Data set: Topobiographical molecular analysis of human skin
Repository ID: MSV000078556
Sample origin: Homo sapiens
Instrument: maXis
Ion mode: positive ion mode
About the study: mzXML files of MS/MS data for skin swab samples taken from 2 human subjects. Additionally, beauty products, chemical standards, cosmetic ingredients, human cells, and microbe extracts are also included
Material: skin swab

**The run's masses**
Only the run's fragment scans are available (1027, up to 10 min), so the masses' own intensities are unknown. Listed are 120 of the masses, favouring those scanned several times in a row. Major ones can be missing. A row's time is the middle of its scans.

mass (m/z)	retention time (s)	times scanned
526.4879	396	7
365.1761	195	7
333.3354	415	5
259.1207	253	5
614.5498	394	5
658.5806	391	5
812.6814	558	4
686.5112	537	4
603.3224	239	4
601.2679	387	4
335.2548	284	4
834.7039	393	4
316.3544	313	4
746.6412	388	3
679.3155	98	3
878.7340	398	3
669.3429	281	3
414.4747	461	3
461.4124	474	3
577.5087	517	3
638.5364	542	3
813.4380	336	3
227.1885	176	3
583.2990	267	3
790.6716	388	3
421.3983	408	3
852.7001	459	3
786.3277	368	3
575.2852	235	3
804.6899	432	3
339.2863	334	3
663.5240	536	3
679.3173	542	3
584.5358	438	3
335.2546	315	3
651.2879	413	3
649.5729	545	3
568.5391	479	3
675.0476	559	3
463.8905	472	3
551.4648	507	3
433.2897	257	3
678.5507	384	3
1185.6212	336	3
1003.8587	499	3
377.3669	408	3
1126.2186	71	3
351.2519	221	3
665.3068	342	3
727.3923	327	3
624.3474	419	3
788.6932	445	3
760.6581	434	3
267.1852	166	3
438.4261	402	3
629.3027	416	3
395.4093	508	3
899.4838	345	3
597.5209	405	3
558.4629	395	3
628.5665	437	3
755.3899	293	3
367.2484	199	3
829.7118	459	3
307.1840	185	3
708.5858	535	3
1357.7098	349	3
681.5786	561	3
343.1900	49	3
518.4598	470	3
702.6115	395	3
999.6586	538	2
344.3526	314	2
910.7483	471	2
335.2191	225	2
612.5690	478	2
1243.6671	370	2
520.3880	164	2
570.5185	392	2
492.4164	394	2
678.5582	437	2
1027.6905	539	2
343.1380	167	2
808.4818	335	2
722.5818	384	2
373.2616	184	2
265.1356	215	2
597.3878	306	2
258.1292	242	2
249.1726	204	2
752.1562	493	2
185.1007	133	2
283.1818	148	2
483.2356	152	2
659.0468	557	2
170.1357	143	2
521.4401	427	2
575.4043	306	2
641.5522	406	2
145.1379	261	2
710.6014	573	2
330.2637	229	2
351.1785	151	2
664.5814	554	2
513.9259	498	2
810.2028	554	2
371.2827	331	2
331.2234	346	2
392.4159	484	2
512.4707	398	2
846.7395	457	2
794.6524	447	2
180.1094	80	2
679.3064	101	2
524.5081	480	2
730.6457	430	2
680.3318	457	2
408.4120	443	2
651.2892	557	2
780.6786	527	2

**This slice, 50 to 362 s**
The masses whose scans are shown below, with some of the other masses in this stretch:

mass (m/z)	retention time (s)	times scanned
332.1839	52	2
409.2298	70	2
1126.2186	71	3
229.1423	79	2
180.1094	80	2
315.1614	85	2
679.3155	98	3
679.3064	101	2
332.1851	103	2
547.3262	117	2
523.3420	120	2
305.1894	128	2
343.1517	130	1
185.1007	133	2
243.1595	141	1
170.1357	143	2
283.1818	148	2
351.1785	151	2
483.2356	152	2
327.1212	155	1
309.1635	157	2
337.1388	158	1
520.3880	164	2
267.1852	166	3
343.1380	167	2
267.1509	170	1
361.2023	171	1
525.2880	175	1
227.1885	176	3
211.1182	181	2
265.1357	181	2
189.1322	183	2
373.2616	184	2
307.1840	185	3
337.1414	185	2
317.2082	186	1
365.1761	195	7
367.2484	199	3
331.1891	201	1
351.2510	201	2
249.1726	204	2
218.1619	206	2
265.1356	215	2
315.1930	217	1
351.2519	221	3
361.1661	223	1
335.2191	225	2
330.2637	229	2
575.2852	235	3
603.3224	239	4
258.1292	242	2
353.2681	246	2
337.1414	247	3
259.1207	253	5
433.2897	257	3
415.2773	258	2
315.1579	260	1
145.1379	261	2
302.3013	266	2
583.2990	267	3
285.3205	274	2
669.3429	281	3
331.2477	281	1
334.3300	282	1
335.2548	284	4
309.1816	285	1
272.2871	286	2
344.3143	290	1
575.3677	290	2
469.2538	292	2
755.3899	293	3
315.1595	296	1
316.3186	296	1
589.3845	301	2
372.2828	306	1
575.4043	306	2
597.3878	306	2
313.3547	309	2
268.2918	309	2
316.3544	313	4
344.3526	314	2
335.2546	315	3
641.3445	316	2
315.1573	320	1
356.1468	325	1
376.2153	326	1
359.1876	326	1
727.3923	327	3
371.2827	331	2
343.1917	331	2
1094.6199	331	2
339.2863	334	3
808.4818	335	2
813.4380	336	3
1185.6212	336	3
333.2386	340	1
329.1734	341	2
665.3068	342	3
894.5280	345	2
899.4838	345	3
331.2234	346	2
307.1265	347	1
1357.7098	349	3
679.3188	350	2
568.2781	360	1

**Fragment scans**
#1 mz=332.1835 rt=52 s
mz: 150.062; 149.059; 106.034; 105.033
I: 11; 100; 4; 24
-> Best ion formula, uncertain: C19H26NO4+. This scan alone may not settle the call. Estimated probability 0.70.
Peak assignments: 149.059: C9H9O2+ | 105.033: C7H5O+

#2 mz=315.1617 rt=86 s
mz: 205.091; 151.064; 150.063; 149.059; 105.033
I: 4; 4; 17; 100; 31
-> Best ion formula, uncertain: C19H23O4+. This scan alone may not settle the call. Estimated probability 0.54.
Peak assignments: 149.059: C9H9O2+ | 105.033: C7H5O+

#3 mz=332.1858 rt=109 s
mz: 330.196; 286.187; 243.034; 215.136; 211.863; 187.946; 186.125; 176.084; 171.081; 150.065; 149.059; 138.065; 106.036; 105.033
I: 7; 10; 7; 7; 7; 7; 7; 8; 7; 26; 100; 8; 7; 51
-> Best ion formula, uncertain: C19H26NO4+. Estimated probability 0.81.
Peak assignments: 171.081: C12H11O+ | 149.059: C9H9O2+ | 105.033: C7H5O+

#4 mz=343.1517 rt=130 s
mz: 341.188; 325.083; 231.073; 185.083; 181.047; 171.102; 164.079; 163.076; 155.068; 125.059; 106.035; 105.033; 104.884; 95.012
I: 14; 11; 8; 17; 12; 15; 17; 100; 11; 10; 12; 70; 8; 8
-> Tentatively Di(propylene glycol) dibenzoate, CC(COCC(C)OC(=O)c1ccccc1)OC(=O)c1ccccc1 or a related isomer (C20H22O5, [M+H]+). Estimated probability 0.64.
Possible structures for C20H22O5 [M+H]+ (probability): 41% Di(propylene glycol) dibenzoate, CC(COCC(C)OC(=O)c1ccccc1)OC(=O)c1ccccc1 | 21% 2-(2-benzoyloxypropoxy)propyl benzoate, CC(COC(=O)c1ccccc1)OCC(C)OC(=O)c1ccccc1 | 11% 3-(3-benzoyloxypropoxy)propyl benzoate, O=C(OCCCOCCCOC(=O)c1ccccc1)c1ccccc1 | 3% 3-(2-benzoyloxypropoxy)propyl benzoate, CC(COCCCOC(=O)c1ccccc1)OC(=O)c1ccccc1 | 24% none of these
Peak assignments: 181.047: C9H9O4+ | 171.102: C9H15O3+ | 163.076: C10H11O2+ | 155.068: C8H11O3+ | 125.059: C7H9O2+ | 105.033: C7H5O+ | 95.012: C5H3O2+

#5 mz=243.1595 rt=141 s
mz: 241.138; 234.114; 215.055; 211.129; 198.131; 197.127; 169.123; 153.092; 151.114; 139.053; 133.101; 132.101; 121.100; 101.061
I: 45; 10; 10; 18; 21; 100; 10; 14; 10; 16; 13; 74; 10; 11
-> Best ion formula, uncertain: C13H23O4+. This ion alone may not settle the call. Some main peaks are unassigned, so the spectrum may be mixed.

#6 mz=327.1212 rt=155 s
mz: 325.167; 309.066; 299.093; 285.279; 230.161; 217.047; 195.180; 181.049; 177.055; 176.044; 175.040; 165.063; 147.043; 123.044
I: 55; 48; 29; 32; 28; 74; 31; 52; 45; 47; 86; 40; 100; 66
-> Best ion formula, uncertain: C19H19O5+. This scan alone may not settle the call.

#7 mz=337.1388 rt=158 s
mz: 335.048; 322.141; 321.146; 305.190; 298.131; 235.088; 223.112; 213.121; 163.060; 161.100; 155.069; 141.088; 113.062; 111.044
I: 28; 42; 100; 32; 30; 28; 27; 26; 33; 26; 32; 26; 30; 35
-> Best ion formula, uncertain: C19H22NaO4+. This ion alone may not settle the call.

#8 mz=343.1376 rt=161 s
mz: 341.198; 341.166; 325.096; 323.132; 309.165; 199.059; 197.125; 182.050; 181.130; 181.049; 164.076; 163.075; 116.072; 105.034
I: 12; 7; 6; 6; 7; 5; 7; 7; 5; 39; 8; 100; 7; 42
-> Best ion formula, uncertain: C17H19N4O4+. This scan alone may not settle the call. Estimated probability 0.78.
Peak assignments: 199.059: C10H7N4O+ | 163.075: C10H11O2+ | 105.034: C7H5O+

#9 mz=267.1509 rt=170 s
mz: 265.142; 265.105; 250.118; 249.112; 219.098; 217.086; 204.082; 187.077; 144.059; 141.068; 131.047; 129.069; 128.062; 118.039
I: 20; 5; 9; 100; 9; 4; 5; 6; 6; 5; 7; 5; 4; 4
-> Likely metal adduct ion. Estimated probability 0.63.

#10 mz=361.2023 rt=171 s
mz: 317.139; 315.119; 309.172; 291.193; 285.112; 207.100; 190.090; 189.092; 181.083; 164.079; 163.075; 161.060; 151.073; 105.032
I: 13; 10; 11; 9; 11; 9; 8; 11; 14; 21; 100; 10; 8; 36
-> Best ion formula, uncertain: C21H29O5+. Estimated probability 0.54.
Peak assignments: 317.139: C18H21O5+ | 309.172: C17H25O5+ | 291.193: C18H27O3+ | 207.100: C12H15O3+ | 189.092: C12H13O2+ | 181.083: C10H13O3+ | 163.075: C10H11O2+ | 161.060: C10H9O2+ | 151.073: C9H11O2+ | 105.032: C7H5O+

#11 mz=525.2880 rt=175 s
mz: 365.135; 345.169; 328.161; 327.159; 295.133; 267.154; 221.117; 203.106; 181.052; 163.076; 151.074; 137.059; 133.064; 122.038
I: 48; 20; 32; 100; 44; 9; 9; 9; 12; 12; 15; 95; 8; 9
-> Best ion formula, uncertain: C24H45O12+. This ion alone may not settle the call. Some main peaks are unassigned, so the spectrum may be mixed.

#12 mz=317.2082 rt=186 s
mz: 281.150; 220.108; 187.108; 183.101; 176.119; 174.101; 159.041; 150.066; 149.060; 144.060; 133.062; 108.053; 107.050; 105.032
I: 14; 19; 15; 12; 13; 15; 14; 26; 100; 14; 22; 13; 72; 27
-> Best ion formula, uncertain: C20H29O3+. This scan alone may not settle the call. Estimated probability 0.64.
Possible structures for C20H28O3 [M+H]+ (probability): 20% CC(C)c1cc(C=O)c(C2(C)CCCC(C)(C)C2C=O)cc1O | 80% none of these
Peak assignments: 183.101: C10H15O3+ | 149.060: C9H9O2+ | 107.050: C7H7O+ | 105.032: C7H5O+

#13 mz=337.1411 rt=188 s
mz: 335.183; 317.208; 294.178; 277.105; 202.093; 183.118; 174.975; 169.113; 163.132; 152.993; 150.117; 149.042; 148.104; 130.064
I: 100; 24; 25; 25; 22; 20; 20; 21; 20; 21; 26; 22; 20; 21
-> Best ion formula, uncertain: C19H22NaO4+. This ion alone may not settle the call.

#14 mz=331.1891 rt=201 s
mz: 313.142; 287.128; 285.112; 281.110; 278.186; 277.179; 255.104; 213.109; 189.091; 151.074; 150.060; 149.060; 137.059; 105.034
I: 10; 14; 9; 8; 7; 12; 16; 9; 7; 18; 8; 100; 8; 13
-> Best ion formula, uncertain: C20H27O4+. This scan alone may not settle the call. Estimated probability 0.62.
Peak assignments: 287.128: C17H19O4+ | 277.179: C17H25O3+ | 213.109: C11H17O4+ | 189.091: C12H13O2+ | 151.074: C9H11O2+ | 149.060: C9H9O2+ | 137.059: C8H9O2+ | 105.034: C7H5O+

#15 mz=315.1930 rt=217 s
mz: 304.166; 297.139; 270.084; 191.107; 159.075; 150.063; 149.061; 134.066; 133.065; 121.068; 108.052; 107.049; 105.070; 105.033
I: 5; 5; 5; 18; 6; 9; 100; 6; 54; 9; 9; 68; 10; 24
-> Best ion formula, uncertain: C20H27O3+. This scan alone may not settle the call. Estimated probability 0.78.
Possible structures for C20H26O3 [M+H]+ (probability): 17% Estradiol acetate, CC(=O)Oc1ccc2c(c1)CCC1C2CCC2(C)C(O)CCC12 | 83% none of these
Peak assignments: 191.107: C12H15O2+ | 149.061: C9H9O2+ | 133.065: C9H9O+ | 107.049: C7H7O+ | 105.070: C8H9+ | 105.033: C7H5O+

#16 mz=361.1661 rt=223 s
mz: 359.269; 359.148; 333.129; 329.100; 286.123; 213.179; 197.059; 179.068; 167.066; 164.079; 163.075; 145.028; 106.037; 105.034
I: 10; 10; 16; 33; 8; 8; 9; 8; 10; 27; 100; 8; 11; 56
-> Best ion formula, uncertain: C20H25O6+. Estimated probability 0.54.
Peak assignments: 333.129: C18H21O6+ | 197.059: C13H9O2+ | 179.068: C10H11O3+ | 163.075: C10H11O2+ | 145.028: C9H5O2+ | 105.034: C7H5O+

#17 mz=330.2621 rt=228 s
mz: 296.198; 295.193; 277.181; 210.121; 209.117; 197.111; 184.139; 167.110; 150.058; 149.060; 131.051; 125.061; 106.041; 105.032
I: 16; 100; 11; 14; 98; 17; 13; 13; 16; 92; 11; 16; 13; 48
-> Best ion formula, uncertain: C18H36NO4+. This scan alone may not settle the call. Some main peaks are unassigned, so the spectrum may be mixed.

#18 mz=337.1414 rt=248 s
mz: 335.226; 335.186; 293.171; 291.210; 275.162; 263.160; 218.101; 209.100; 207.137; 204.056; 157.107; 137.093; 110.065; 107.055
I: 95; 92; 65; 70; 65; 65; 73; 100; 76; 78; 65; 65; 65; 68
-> Best ion formula, uncertain: C19H22NaO4+. This ion alone may not settle the call.

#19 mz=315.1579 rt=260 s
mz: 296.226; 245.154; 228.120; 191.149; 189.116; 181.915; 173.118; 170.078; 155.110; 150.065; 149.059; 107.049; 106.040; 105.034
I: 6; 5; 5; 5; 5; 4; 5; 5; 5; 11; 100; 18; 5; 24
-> Likely Platyphyllonol, O=C(CCc1ccc(O)cc1)CC(O)CCc1ccc(O)cc1 or a close isomer (C19H22O4, [M+H]+). Estimated probability 0.77. Likely class: Diarylheptanoids. This scan alone may not settle the call.
Possible structures for C19H22O4 [M+H]+ (probability): 33% Platyphyllonol, O=C(CCc1ccc(O)cc1)CC(O)CCc1ccc(O)cc1 | 67% none of these
Peak assignments: 245.154: C16H21O2+ | 173.118: C9H17O3+ | 149.059: C9H9O2+ | 107.049: C7H7O+ | 105.034: C7H5O+

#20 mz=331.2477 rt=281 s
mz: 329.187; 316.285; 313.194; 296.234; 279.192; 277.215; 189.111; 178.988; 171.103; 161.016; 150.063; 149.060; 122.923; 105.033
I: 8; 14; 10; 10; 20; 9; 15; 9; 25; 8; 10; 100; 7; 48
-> Tentatively 9-(9-hydroxynonoxy)-9-oxononanoic acid, O=C(O)CCCCCCCC(=O)OCCCCCCCCCO (C18H34O5, [M+H]+). This scan alone may not settle the call. Estimated probability 0.56.
Possible structures for C18H34O5 [M+H]+ (probability): 56% 9-(9-hydroxynonoxy)-9-oxononanoic acid, O=C(O)CCCCCCCC(=O)OCCCCCCCCCO | 44% none of these
Peak assignments: 279.192: C17H27O3+ | 277.215: C18H29O2+ | 189.111: C9H17O4+ | 171.103: C9H15O3+ | 149.060: C9H9O2+ | 105.033: C7H5O+

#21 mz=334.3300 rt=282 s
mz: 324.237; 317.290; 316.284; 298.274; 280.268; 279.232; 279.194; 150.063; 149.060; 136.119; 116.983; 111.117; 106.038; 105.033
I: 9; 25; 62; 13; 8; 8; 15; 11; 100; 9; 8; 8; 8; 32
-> Best ion formula, uncertain: C19H44NO3+. This ion alone may not settle the call.

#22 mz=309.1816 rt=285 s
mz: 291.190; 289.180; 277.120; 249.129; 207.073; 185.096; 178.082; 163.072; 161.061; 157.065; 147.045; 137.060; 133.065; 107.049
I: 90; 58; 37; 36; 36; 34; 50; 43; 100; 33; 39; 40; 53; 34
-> Best ion formula, uncertain: C16H25N2O4+. This spectrum alone may not be enough to confirm it. Estimated probability 0.58.
Peak assignments: 207.073: C10H11N2O3+ | 185.096: C13H13O+ | 163.072: C5H11N2O4+ | 161.061: C10H9O2+ | 157.065: C11H9O+ | 147.045: C9H7O2+ | 137.060: C8H9O2+ | 133.065: C9H9O+ | 107.049: C7H7O+

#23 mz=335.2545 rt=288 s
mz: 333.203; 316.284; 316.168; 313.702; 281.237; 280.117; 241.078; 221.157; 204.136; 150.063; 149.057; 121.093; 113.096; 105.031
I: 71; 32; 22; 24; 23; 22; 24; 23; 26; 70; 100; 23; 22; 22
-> Best ion formula, uncertain: C19H36NaO3+. This ion alone may not settle the call.

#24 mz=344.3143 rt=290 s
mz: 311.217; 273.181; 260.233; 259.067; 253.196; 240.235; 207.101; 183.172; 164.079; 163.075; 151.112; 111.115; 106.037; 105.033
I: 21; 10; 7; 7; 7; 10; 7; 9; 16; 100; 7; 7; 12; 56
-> Best ion formula, uncertain: C20H42NO3+. This scan alone may not settle the call.

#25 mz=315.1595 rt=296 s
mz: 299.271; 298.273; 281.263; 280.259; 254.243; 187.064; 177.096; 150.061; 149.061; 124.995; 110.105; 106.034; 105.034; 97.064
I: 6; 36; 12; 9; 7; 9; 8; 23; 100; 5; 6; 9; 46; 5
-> Best ion formula, uncertain: C19H23O4+. Estimated probability 0.59.
Peak assignments: 149.061: C9H9O2+ | 105.034: C7H5O+ | 97.064: C6H9O+

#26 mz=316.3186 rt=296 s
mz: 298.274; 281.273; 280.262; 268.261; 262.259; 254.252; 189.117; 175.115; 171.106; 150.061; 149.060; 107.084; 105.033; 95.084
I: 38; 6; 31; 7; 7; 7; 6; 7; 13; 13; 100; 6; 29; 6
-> Best ion formula, uncertain: C19H42NO2+. This scan alone may not settle the call.

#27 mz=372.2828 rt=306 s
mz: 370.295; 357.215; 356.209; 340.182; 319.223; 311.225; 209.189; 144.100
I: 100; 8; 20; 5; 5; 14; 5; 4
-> Best ion formula, uncertain: C19H38N3O4+. This scan alone may not settle the call. Some main peaks are unassigned, so the spectrum may be mixed.

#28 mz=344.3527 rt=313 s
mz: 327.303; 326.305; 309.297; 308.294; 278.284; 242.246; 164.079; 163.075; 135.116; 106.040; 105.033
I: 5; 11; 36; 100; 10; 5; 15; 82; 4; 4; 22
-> Best ion formula, uncertain: C21H46NO2+. This scan alone may not settle the call. Some main peaks are unassigned, so the spectrum may be mixed.

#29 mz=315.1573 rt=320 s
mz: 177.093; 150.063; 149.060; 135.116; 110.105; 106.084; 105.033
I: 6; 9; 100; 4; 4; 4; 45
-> Best ion formula, uncertain: C17H24NaO4+. Estimated probability 0.54.
Possible structures for C17H24O4 [M+Na]+ (probability): 19% 2-octanoyloxyethyl benzoate, CCCCCCCC(=O)OCCOC(=O)c1ccccc1 | 5% 2-(2-ethylhexanoyloxy)ethyl benzoate, CCCCC(CC)C(=O)OCCOC(=O)c1ccccc1 | 76% none of these
Peak assignments: 149.060: C9H9O2+ | 135.116: C10H15+ | 105.033: C7H5O+

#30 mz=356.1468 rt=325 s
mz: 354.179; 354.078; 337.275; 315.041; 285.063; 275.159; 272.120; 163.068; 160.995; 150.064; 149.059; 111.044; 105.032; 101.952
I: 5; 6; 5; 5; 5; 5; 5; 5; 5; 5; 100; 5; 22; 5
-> Best ion formula, uncertain: C20H22NO5+. This scan alone may not settle the call. Estimated probability 0.67.
Peak assignments: 149.059: C9H9O2+ | 111.044: C6H7O2+ | 105.032: C7H5O+

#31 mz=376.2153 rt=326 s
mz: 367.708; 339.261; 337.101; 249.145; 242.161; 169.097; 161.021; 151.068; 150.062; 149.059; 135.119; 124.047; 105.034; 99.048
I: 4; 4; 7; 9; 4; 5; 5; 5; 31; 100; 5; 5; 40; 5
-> Best ion formula, uncertain: C21H30NO5+. Estimated probability 0.54.
Peak assignments: 249.145: C15H21O3+ | 161.021: C9H5O3+ | 149.059: C9H9O2+ | 105.034: C7H5O+

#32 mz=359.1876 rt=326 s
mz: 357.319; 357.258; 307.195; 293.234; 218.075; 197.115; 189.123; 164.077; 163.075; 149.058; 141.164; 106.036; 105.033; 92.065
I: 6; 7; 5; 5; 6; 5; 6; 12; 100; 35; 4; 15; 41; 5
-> Best ion formula, uncertain: C21H27O5+. This scan alone may not settle the call. Estimated probability 0.88.
Peak assignments: 197.115: C11H17O3+ | 163.075: C10H11O2+ | 149.058: C9H9O2+ | 141.164: C10H21+ | 105.033: C7H5O+

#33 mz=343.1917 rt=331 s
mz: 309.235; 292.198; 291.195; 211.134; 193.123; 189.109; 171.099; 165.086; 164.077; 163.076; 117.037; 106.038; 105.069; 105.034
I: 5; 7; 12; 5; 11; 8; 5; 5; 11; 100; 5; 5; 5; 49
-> Best ion formula, uncertain: C21H27O4+. This scan alone may not settle the call. Estimated probability 0.64.
Peak assignments: 193.123: C12H17O2+ | 189.109: C9H17O4+ | 171.099: C9H15O3+ | 163.076: C10H11O2+ | 105.069: C8H9+ | 105.034: C7H5O+

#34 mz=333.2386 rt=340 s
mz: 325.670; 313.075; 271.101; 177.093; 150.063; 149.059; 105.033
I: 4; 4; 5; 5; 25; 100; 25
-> Best ion formula, uncertain: C21H33O3+. This scan alone may not settle the call. Estimated probability 0.68.
Peak assignments: 149.059: C9H9O2+ | 105.033: C7H5O+

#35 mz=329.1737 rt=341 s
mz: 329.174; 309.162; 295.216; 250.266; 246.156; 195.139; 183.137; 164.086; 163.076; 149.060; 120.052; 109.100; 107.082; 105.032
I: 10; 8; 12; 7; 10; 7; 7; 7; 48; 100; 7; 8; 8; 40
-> Best ion formula, uncertain: C20H25O4+. Estimated probability 0.88.
Peak assignments: 329.174: precursor | 195.139: C12H19O2+ | 183.137: C11H19O2+ | 163.076: C10H11O2+ | 149.060: C9H9O2+ | 109.100: C8H13+ | 105.032: C7H5O+

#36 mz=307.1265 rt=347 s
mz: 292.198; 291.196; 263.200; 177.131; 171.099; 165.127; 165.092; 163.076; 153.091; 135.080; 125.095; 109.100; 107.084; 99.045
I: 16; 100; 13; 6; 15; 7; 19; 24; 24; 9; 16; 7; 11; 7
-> Best ion formula, uncertain: C13H20N2NaO5+. This spectrum alone may not be enough to confirm it.

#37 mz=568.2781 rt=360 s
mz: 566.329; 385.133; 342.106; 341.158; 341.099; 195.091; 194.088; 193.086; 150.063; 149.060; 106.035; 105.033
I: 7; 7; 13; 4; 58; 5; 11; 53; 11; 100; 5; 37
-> Best ion formula, uncertain: C28H42NO11+. Estimated probability 0.56.
Peak assignments: 341.158: C17H25O7+ | 193.086: C11H13O3+ | 149.060: C9H9O2+ | 105.033: C7H5O+

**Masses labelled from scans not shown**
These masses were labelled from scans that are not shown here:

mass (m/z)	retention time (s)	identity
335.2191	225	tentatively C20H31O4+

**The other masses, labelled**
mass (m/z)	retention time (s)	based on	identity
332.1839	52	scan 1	tentatively C19H26NO4+
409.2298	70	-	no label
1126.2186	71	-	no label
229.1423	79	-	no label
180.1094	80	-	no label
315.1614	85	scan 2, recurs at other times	tentatively C19H23O4+ (perhaps background, or a peak's tail)
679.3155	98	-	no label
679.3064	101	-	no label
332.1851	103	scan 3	tentatively C19H26NO4+
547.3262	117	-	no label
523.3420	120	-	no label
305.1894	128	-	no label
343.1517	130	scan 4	tentatively Di(propylene glycol) dibenzoate or an isomer, C20H22O5 [M+H]+, usually a lab contaminant
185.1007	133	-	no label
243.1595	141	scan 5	tentatively C13H23O4+ (the spectrum may be mixed)
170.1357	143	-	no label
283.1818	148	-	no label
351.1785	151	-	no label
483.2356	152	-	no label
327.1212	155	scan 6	tentatively C19H19O5+
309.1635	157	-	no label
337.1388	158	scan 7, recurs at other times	tentatively C19H22NaO4+ (perhaps background, or a peak's tail)
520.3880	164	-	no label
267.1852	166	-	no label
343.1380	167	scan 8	tentatively C17H19N4O4+
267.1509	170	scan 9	probably a metal adduct ion
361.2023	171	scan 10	tentatively C21H29O5+
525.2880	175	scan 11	tentatively C24H45O12+ (the spectrum may be mixed)
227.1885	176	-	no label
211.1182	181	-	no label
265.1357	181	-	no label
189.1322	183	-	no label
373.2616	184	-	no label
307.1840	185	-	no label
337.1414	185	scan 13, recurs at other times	tentatively C19H22NaO4+ (perhaps background, or a peak's tail)
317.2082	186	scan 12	tentatively C20H29O3+
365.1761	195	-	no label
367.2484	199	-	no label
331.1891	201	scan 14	tentatively C20H27O4+
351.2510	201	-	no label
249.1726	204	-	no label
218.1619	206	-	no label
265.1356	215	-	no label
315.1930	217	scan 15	tentatively C20H27O3+
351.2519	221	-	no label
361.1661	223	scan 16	tentatively C20H25O6+
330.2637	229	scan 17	tentatively C18H36NO4+ (the spectrum may be mixed)
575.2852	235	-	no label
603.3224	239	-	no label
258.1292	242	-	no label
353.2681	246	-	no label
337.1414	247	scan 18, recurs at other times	tentatively C19H22NaO4+ (perhaps background, or a peak's tail)
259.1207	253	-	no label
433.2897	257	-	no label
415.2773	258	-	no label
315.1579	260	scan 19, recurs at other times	likely Platyphyllonol or an isomer, C19H22O4 [M+H]+ (perhaps background, or a peak's tail)
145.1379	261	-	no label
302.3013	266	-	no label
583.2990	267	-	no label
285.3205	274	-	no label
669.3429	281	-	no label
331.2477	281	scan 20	tentatively 9-(9-hydroxynonoxy)-9-oxononanoic acid, C18H34O5 [M+H]+
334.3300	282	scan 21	tentatively C19H44NO3+
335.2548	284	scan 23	tentatively C19H36NaO3+
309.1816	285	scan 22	tentatively C16H25N2O4+
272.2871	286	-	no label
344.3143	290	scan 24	tentatively C20H42NO3+
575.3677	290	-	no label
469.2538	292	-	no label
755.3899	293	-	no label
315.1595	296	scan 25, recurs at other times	tentatively C19H23O4+ (perhaps background, or a peak's tail)
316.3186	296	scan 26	tentatively C19H42NO2+
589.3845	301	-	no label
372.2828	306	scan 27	tentatively C19H38N3O4+ (the spectrum may be mixed)
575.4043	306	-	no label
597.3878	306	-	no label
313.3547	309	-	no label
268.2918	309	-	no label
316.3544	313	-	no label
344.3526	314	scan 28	tentatively C21H46NO2+ (the spectrum may be mixed)
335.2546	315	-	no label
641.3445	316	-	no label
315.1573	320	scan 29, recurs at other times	tentatively C17H24NaO4+ (perhaps background, or a peak's tail)
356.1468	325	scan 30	tentatively C20H22NO5+
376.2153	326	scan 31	tentatively C21H30NO5+
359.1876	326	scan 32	tentatively C21H27O5+
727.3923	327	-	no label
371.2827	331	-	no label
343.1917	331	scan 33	tentatively C21H27O4+
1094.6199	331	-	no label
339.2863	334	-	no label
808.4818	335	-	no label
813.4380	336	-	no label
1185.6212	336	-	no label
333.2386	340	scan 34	tentatively C21H33O3+
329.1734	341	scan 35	tentatively C20H25O4+
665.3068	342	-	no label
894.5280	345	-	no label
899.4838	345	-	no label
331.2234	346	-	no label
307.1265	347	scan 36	tentatively C13H20N2NaO5+
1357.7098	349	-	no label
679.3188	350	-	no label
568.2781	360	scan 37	tentatively C28H42NO11+